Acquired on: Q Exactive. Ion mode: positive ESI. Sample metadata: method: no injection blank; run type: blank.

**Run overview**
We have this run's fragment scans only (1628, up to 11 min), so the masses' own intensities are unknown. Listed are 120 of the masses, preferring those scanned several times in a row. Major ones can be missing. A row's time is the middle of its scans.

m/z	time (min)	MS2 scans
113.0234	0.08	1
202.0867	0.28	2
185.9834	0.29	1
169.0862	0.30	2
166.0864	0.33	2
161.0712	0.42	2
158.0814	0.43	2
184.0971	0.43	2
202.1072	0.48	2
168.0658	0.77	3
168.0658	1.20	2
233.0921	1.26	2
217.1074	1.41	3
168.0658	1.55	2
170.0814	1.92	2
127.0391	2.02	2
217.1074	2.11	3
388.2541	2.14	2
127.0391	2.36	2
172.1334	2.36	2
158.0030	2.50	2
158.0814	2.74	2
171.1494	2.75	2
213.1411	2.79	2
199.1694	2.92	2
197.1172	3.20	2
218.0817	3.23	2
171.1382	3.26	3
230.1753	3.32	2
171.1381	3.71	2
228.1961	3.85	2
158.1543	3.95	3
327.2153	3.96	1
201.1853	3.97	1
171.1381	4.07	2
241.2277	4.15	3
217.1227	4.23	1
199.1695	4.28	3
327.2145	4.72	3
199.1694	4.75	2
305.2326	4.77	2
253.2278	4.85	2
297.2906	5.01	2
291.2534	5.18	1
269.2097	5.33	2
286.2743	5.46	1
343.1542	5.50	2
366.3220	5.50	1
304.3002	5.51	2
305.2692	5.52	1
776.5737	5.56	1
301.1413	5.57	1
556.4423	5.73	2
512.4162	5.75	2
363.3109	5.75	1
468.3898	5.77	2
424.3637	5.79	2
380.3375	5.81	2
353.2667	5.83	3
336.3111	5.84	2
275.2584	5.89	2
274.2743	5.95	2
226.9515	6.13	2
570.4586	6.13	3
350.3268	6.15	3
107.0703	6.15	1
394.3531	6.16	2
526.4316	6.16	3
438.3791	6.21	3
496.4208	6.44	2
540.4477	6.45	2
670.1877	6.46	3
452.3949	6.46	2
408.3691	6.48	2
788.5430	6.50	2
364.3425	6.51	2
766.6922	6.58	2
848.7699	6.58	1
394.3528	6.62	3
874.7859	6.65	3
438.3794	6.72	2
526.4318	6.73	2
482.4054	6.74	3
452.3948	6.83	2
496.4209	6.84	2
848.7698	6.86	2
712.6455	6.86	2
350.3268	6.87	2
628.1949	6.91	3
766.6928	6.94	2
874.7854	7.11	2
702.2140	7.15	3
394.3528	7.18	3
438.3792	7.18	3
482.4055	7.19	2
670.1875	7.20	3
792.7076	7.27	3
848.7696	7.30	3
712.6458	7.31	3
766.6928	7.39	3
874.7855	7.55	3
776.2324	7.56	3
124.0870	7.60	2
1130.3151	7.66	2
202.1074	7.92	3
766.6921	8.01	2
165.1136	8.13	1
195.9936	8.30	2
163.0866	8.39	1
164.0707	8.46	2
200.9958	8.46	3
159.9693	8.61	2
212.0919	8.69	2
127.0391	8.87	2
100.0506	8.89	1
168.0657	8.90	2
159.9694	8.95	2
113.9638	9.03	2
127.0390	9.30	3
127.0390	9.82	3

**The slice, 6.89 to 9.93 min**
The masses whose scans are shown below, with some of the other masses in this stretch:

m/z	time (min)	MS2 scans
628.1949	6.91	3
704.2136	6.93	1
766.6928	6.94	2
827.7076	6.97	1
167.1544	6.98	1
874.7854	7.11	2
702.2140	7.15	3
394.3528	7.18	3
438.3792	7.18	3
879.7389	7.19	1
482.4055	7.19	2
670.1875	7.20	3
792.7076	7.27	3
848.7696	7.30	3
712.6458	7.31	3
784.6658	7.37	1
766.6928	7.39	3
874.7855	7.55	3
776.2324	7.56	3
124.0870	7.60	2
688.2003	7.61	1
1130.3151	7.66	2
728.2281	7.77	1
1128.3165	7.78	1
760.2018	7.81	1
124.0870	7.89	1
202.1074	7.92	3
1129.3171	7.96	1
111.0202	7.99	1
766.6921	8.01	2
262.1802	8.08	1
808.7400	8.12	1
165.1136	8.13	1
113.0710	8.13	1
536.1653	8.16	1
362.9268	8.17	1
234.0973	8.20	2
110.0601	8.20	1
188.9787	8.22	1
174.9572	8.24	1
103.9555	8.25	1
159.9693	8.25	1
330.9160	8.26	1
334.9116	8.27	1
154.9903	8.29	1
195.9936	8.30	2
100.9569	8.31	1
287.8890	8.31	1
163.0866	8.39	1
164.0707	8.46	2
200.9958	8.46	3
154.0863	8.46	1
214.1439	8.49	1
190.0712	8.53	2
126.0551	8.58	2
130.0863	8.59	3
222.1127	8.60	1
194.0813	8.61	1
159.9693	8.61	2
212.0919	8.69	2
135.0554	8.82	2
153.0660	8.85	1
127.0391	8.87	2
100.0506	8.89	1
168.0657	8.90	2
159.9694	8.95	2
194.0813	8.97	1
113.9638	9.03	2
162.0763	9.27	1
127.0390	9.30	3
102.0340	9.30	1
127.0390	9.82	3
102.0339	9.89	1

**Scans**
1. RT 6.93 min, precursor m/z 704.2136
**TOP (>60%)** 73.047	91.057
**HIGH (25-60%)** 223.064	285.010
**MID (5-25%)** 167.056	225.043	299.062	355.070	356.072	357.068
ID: Likely siloxane background ion. Estimated probability 0.95.

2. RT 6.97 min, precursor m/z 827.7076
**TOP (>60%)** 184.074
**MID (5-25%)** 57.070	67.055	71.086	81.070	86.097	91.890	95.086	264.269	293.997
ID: Small ions: 86.097 C5H12N+, 81.070 C6H9+, 71.086 C5H11+, 67.055 C5H7+, 57.070 C4H9+. Formula: undetermined. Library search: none.

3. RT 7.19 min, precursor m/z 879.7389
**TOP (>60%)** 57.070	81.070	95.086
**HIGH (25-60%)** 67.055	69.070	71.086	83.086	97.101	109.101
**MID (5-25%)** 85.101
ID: Ion C55H100NaO6+, likely [M+Na]+ of C55H100O6; structure open. Estimated probability 0.84. Likely class: Glycerolipids.

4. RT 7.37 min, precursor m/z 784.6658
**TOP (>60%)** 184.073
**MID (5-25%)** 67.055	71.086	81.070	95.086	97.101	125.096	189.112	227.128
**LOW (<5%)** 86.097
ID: Small ions: 125.096 C8H13O+, 97.101 C7H13+, 95.086 C7H11+, 81.070 C6H9+, 71.086 C5H11+. Formula: undetermined. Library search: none.

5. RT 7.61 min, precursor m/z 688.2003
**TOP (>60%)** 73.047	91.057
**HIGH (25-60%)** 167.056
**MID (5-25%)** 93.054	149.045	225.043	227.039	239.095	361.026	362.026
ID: Small ions: 93.054 C3H9O3+. Formula: undetermined. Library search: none.

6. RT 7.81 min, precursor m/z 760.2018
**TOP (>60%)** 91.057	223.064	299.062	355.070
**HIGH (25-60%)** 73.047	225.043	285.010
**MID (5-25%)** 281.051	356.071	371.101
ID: Formula: undetermined. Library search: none.

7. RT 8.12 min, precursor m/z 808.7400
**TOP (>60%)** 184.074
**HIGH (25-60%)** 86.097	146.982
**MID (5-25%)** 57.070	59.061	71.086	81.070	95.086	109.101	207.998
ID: Small ions: 95.086 C7H11+, 86.097 C5H12N+, 81.070 C6H9+, 59.061 C2H7N2+, 57.070 C4H9+. Formula: undetermined. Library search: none.

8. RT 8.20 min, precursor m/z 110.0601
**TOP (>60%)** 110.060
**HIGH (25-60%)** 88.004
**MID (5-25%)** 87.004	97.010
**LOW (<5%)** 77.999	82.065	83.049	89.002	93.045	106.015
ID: Tentative composition C6H8NO+. This spectrum alone may not be enough to confirm it.

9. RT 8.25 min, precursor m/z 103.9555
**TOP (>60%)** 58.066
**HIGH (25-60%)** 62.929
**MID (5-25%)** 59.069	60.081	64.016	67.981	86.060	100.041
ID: Formula: undetermined. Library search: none.

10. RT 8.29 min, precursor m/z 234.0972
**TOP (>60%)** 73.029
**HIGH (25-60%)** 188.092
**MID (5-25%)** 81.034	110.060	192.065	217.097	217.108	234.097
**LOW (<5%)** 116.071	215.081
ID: Ion formula C9H16NO6+; adduct and structure open. Estimated probability 0.97.
Chance of each structure for C9H15NO6 [M+H]+: 2-[bis(2-formyloxyethyl)amino]ethyl formate, O=COCCN(CCOC=O)CCOC=O: 17%; 2-[(1-carboxy-2-methylpropyl)amino]butanedioic acid, CC(C)C(NC(CC(=O)O)C(=O)O)C(=O)O: 4%; 2-[[(1S)-1-carboxyethyl]amino]hexanedioic acid, CC(NC(CCCC(=O)O)C(=O)O)C(=O)O: 3%; other: 76%

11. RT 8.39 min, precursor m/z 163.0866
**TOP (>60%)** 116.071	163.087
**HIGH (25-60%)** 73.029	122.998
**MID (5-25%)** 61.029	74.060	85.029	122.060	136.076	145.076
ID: Precursor loses H2O to 145.076, HCN to 136.076. Fragments: 145.076 C9H9N2+, 136.076 C8H10NO+, 122.060 C7H8NO+. Tentative composition C9H11N2O+.

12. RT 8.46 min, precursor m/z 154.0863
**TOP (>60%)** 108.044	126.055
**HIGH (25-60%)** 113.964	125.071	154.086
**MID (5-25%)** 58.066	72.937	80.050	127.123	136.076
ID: Ion formula C8H12NO2+; adduct and structure open. Estimated probability 0.99.

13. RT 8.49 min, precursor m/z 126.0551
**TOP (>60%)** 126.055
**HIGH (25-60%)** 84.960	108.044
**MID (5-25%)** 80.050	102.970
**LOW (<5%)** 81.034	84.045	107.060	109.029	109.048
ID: Peaks explained: 109.029 C6H5O2+, 108.044 C6H6NO+, 81.034 C5H5O+, 80.050 C5H6N+. Ion C6H8NO2+, likely [M+H]+ of C6H7NO2; structure open. Estimated probability 0.96. Likely class: Phenols.
Chance of each structure for C6H7NO2 [M+H]+: 4-aminobenzene-1,3-diol, Nc1ccc(O)cc1O: 4%; 4-Aminocatechol, Nc1ccc(O)c(O)c1: 4%; 3-aminobenzene-1,2-diol, Nc1cccc(O)c1O: 4%; 2-aminobenzene-1,3-diol, Nc1c(O)cccc1O: 4%; aminohydroquinone, Nc1cc(O)ccc1O: 4%; other: 80%

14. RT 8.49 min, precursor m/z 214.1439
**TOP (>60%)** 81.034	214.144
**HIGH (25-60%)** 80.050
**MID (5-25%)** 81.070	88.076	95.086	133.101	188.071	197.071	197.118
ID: Peaks explained: 197.118 C11H17O3+, 95.086 C7H11+, 81.034 C5H5O+. Ion formula C11H20NO3+; adduct and structure open. Estimated probability 0.97.

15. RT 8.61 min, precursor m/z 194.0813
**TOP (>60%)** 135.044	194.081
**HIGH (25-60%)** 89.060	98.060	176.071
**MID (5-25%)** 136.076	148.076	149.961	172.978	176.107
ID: Fragments: 176.071 C10H10NO2+, 135.044 C8H7O2+, 98.060 C5H8NO+, 89.060 C4H9O2+. Ion formula C10H12NO3+; adduct and structure open. Estimated probability 0.99.

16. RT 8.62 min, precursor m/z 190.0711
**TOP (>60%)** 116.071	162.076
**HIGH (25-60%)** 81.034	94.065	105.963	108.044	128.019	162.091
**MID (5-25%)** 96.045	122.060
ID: Ion formula C7H12NO5+; adduct and structure open. Estimated probability 0.98.

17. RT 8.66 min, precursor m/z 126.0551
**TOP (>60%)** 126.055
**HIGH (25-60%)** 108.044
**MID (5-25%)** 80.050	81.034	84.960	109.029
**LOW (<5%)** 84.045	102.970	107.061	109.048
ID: Ion C6H8NO2+, likely [M+H]+ of C6H7NO2; structure open. Estimated probability 0.96. Likely class: Phenols.
Chance of each structure for C6H7NO2 [M+H]+: 4-aminobenzene-1,3-diol, Nc1ccc(O)cc1O: 4%; 4-Aminocatechol, Nc1ccc(O)c(O)c1: 4%; 3-aminobenzene-1,2-diol, Nc1cccc(O)c1O: 4%; 2-aminobenzene-1,3-diol, Nc1c(O)cccc1O: 4%; aminohydroquinone, Nc1cc(O)ccc1O: 4%; other: 80%

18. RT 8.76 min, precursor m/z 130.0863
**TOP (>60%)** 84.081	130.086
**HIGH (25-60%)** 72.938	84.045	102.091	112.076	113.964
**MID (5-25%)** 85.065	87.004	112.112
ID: Fragments: 112.076 C6H10NO+, 84.081 C5H10N+, 84.045 C4H6NO+. Ion formula C6H12NO2+; adduct and structure open. Estimated probability 1.00.

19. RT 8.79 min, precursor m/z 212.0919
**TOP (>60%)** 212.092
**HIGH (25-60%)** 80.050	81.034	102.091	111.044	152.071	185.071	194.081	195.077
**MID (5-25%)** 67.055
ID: Fragments: 194.081 C10H12NO3+, 152.071 C8H10NO2+, 111.044 C6H7O2+, 81.034 C5H5O+. Ion formula C10H14NO4+; adduct and structure open. Estimated probability 0.98.

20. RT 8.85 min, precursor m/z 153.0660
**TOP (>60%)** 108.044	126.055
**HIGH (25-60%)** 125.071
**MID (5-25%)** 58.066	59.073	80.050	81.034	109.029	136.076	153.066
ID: Peaks explained: 126.055 C6H8NO2+, 125.071 C6H9N2O+, 109.029 C6H5O2+, 108.044 C6H6NO+, 81.034 C5H5O+, 80.050 C5H6N+. Ion C7H9N2O2+, likely [M+H]+ of C7H8N2O2; structure open. Estimated probability 0.85.

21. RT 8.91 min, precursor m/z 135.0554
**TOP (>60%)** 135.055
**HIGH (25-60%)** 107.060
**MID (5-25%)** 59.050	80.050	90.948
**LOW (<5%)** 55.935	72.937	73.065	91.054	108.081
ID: Fragment formulas: 107.060 C6H7N2+, 80.050 C5H6N+. Ion formula C7H7N2O+; adduct and structure open. Estimated probability 1.00.

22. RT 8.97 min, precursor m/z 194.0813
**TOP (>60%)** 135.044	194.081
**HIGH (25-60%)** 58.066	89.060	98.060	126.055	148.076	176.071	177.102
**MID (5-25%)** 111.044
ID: Assigned ions: 176.071 C10H10NO2+, 135.044 C8H7O2+, 126.055 C6H8NO2+, 98.060 C5H8NO+, 89.060 C4H9O2+, 58.066 C3H8N+. Ion formula C10H12NO3+; adduct and structure open. Estimated probability 0.99.

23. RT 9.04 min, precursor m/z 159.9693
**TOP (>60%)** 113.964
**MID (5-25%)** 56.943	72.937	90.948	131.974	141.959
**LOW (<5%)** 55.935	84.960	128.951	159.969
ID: Likely inorganic or metal-containing ion. Estimated probability 0.80.

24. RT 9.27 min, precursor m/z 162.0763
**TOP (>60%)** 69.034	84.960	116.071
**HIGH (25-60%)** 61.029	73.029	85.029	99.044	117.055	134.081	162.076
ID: Precursor loses CO to 134.081, CH3NO to 117.055, CH2O2 to 116.071. Ion formula C6H12NO4+; adduct and structure open. Estimated probability 0.97.

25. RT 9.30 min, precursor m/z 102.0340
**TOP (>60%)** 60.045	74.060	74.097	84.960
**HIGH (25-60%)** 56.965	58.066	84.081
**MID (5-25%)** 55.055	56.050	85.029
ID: Formula: undetermined. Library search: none.

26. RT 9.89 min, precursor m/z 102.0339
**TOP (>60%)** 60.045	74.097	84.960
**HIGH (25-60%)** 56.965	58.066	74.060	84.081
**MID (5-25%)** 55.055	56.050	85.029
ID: Formula: undetermined. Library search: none.

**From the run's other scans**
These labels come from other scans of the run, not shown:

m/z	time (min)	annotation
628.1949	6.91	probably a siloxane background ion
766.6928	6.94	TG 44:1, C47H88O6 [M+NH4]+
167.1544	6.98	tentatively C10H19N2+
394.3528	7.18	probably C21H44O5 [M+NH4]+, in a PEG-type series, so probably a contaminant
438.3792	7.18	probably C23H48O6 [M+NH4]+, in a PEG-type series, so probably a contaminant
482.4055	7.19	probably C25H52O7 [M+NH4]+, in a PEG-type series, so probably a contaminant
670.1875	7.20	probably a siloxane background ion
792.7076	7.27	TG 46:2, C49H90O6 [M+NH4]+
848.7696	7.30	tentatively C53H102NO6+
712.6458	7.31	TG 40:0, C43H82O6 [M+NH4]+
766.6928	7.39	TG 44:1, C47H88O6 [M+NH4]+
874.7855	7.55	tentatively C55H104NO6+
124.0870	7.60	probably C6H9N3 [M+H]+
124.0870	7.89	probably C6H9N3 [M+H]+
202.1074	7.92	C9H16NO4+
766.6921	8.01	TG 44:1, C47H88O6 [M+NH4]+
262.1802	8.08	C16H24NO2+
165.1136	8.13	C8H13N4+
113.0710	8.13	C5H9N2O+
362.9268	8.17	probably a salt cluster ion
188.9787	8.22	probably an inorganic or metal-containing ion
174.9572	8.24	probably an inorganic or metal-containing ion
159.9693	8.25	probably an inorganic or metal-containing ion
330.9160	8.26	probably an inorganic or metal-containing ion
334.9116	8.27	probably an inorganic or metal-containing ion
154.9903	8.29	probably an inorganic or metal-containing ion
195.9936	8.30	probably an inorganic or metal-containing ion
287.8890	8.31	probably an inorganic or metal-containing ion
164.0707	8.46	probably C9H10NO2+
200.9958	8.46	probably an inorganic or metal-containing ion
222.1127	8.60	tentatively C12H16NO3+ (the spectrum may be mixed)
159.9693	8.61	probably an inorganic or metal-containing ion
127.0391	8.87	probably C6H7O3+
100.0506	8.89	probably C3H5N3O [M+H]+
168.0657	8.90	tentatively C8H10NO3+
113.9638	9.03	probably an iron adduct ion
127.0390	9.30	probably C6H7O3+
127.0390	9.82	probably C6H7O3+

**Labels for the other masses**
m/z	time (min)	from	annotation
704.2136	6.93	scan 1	probably a siloxane background ion
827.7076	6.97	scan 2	unlabelled
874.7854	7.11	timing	probably [M+NH4]+ of the molecule that gives 879.7389 (C55H100O6)
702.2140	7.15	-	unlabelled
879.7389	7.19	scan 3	probably C55H100O6 [M+Na]+
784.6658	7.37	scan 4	unlabelled
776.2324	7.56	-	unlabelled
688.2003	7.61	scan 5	unlabelled
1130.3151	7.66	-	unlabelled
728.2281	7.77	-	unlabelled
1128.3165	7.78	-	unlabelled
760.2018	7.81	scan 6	unlabelled
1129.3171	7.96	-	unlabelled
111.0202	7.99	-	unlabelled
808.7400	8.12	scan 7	unlabelled
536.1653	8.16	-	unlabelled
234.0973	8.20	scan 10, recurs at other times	C9H16NO6+ (perhaps background, or a peak's tail)
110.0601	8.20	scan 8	tentatively C6H8NO+
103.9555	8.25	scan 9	unlabelled
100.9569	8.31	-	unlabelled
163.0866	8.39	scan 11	tentatively C9H11N2O+
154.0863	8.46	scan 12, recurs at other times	C8H12NO2+ (perhaps background, or a peak's tail)
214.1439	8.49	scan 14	C11H20NO3+
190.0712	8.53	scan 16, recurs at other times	C7H12NO5+ (perhaps background, or a peak's tail)
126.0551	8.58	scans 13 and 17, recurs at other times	probably C6H7NO2 [M+H]+ (perhaps background, or a peak's tail)
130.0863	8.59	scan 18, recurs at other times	C6H12NO2+ (perhaps background, or a peak's tail)
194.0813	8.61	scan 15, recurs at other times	C10H12NO3+ (perhaps background, or a peak's tail)
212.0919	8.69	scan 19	C10H14NO4+
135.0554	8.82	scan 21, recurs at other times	C7H7N2O+ (perhaps background, or a peak's tail)
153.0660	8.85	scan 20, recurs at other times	probably C7H8N2O2 [M+H]+ (perhaps background, or a peak's tail)
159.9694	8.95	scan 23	probably an inorganic or metal-containing ion
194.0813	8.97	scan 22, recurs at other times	C10H12NO3+ (perhaps background, or a peak's tail)
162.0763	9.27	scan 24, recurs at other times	C6H12NO4+ (perhaps background, or a peak's tail)
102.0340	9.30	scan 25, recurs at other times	unlabelled (perhaps background, or a peak's tail)
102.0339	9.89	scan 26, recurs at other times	unlabelled (perhaps background, or a peak's tail)

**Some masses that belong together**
- At 7.19 min, 2 masses probably come from one molecule, C55H100O6: 879.7389 [M+Na]+ and 874.7854 [M+NH4]+.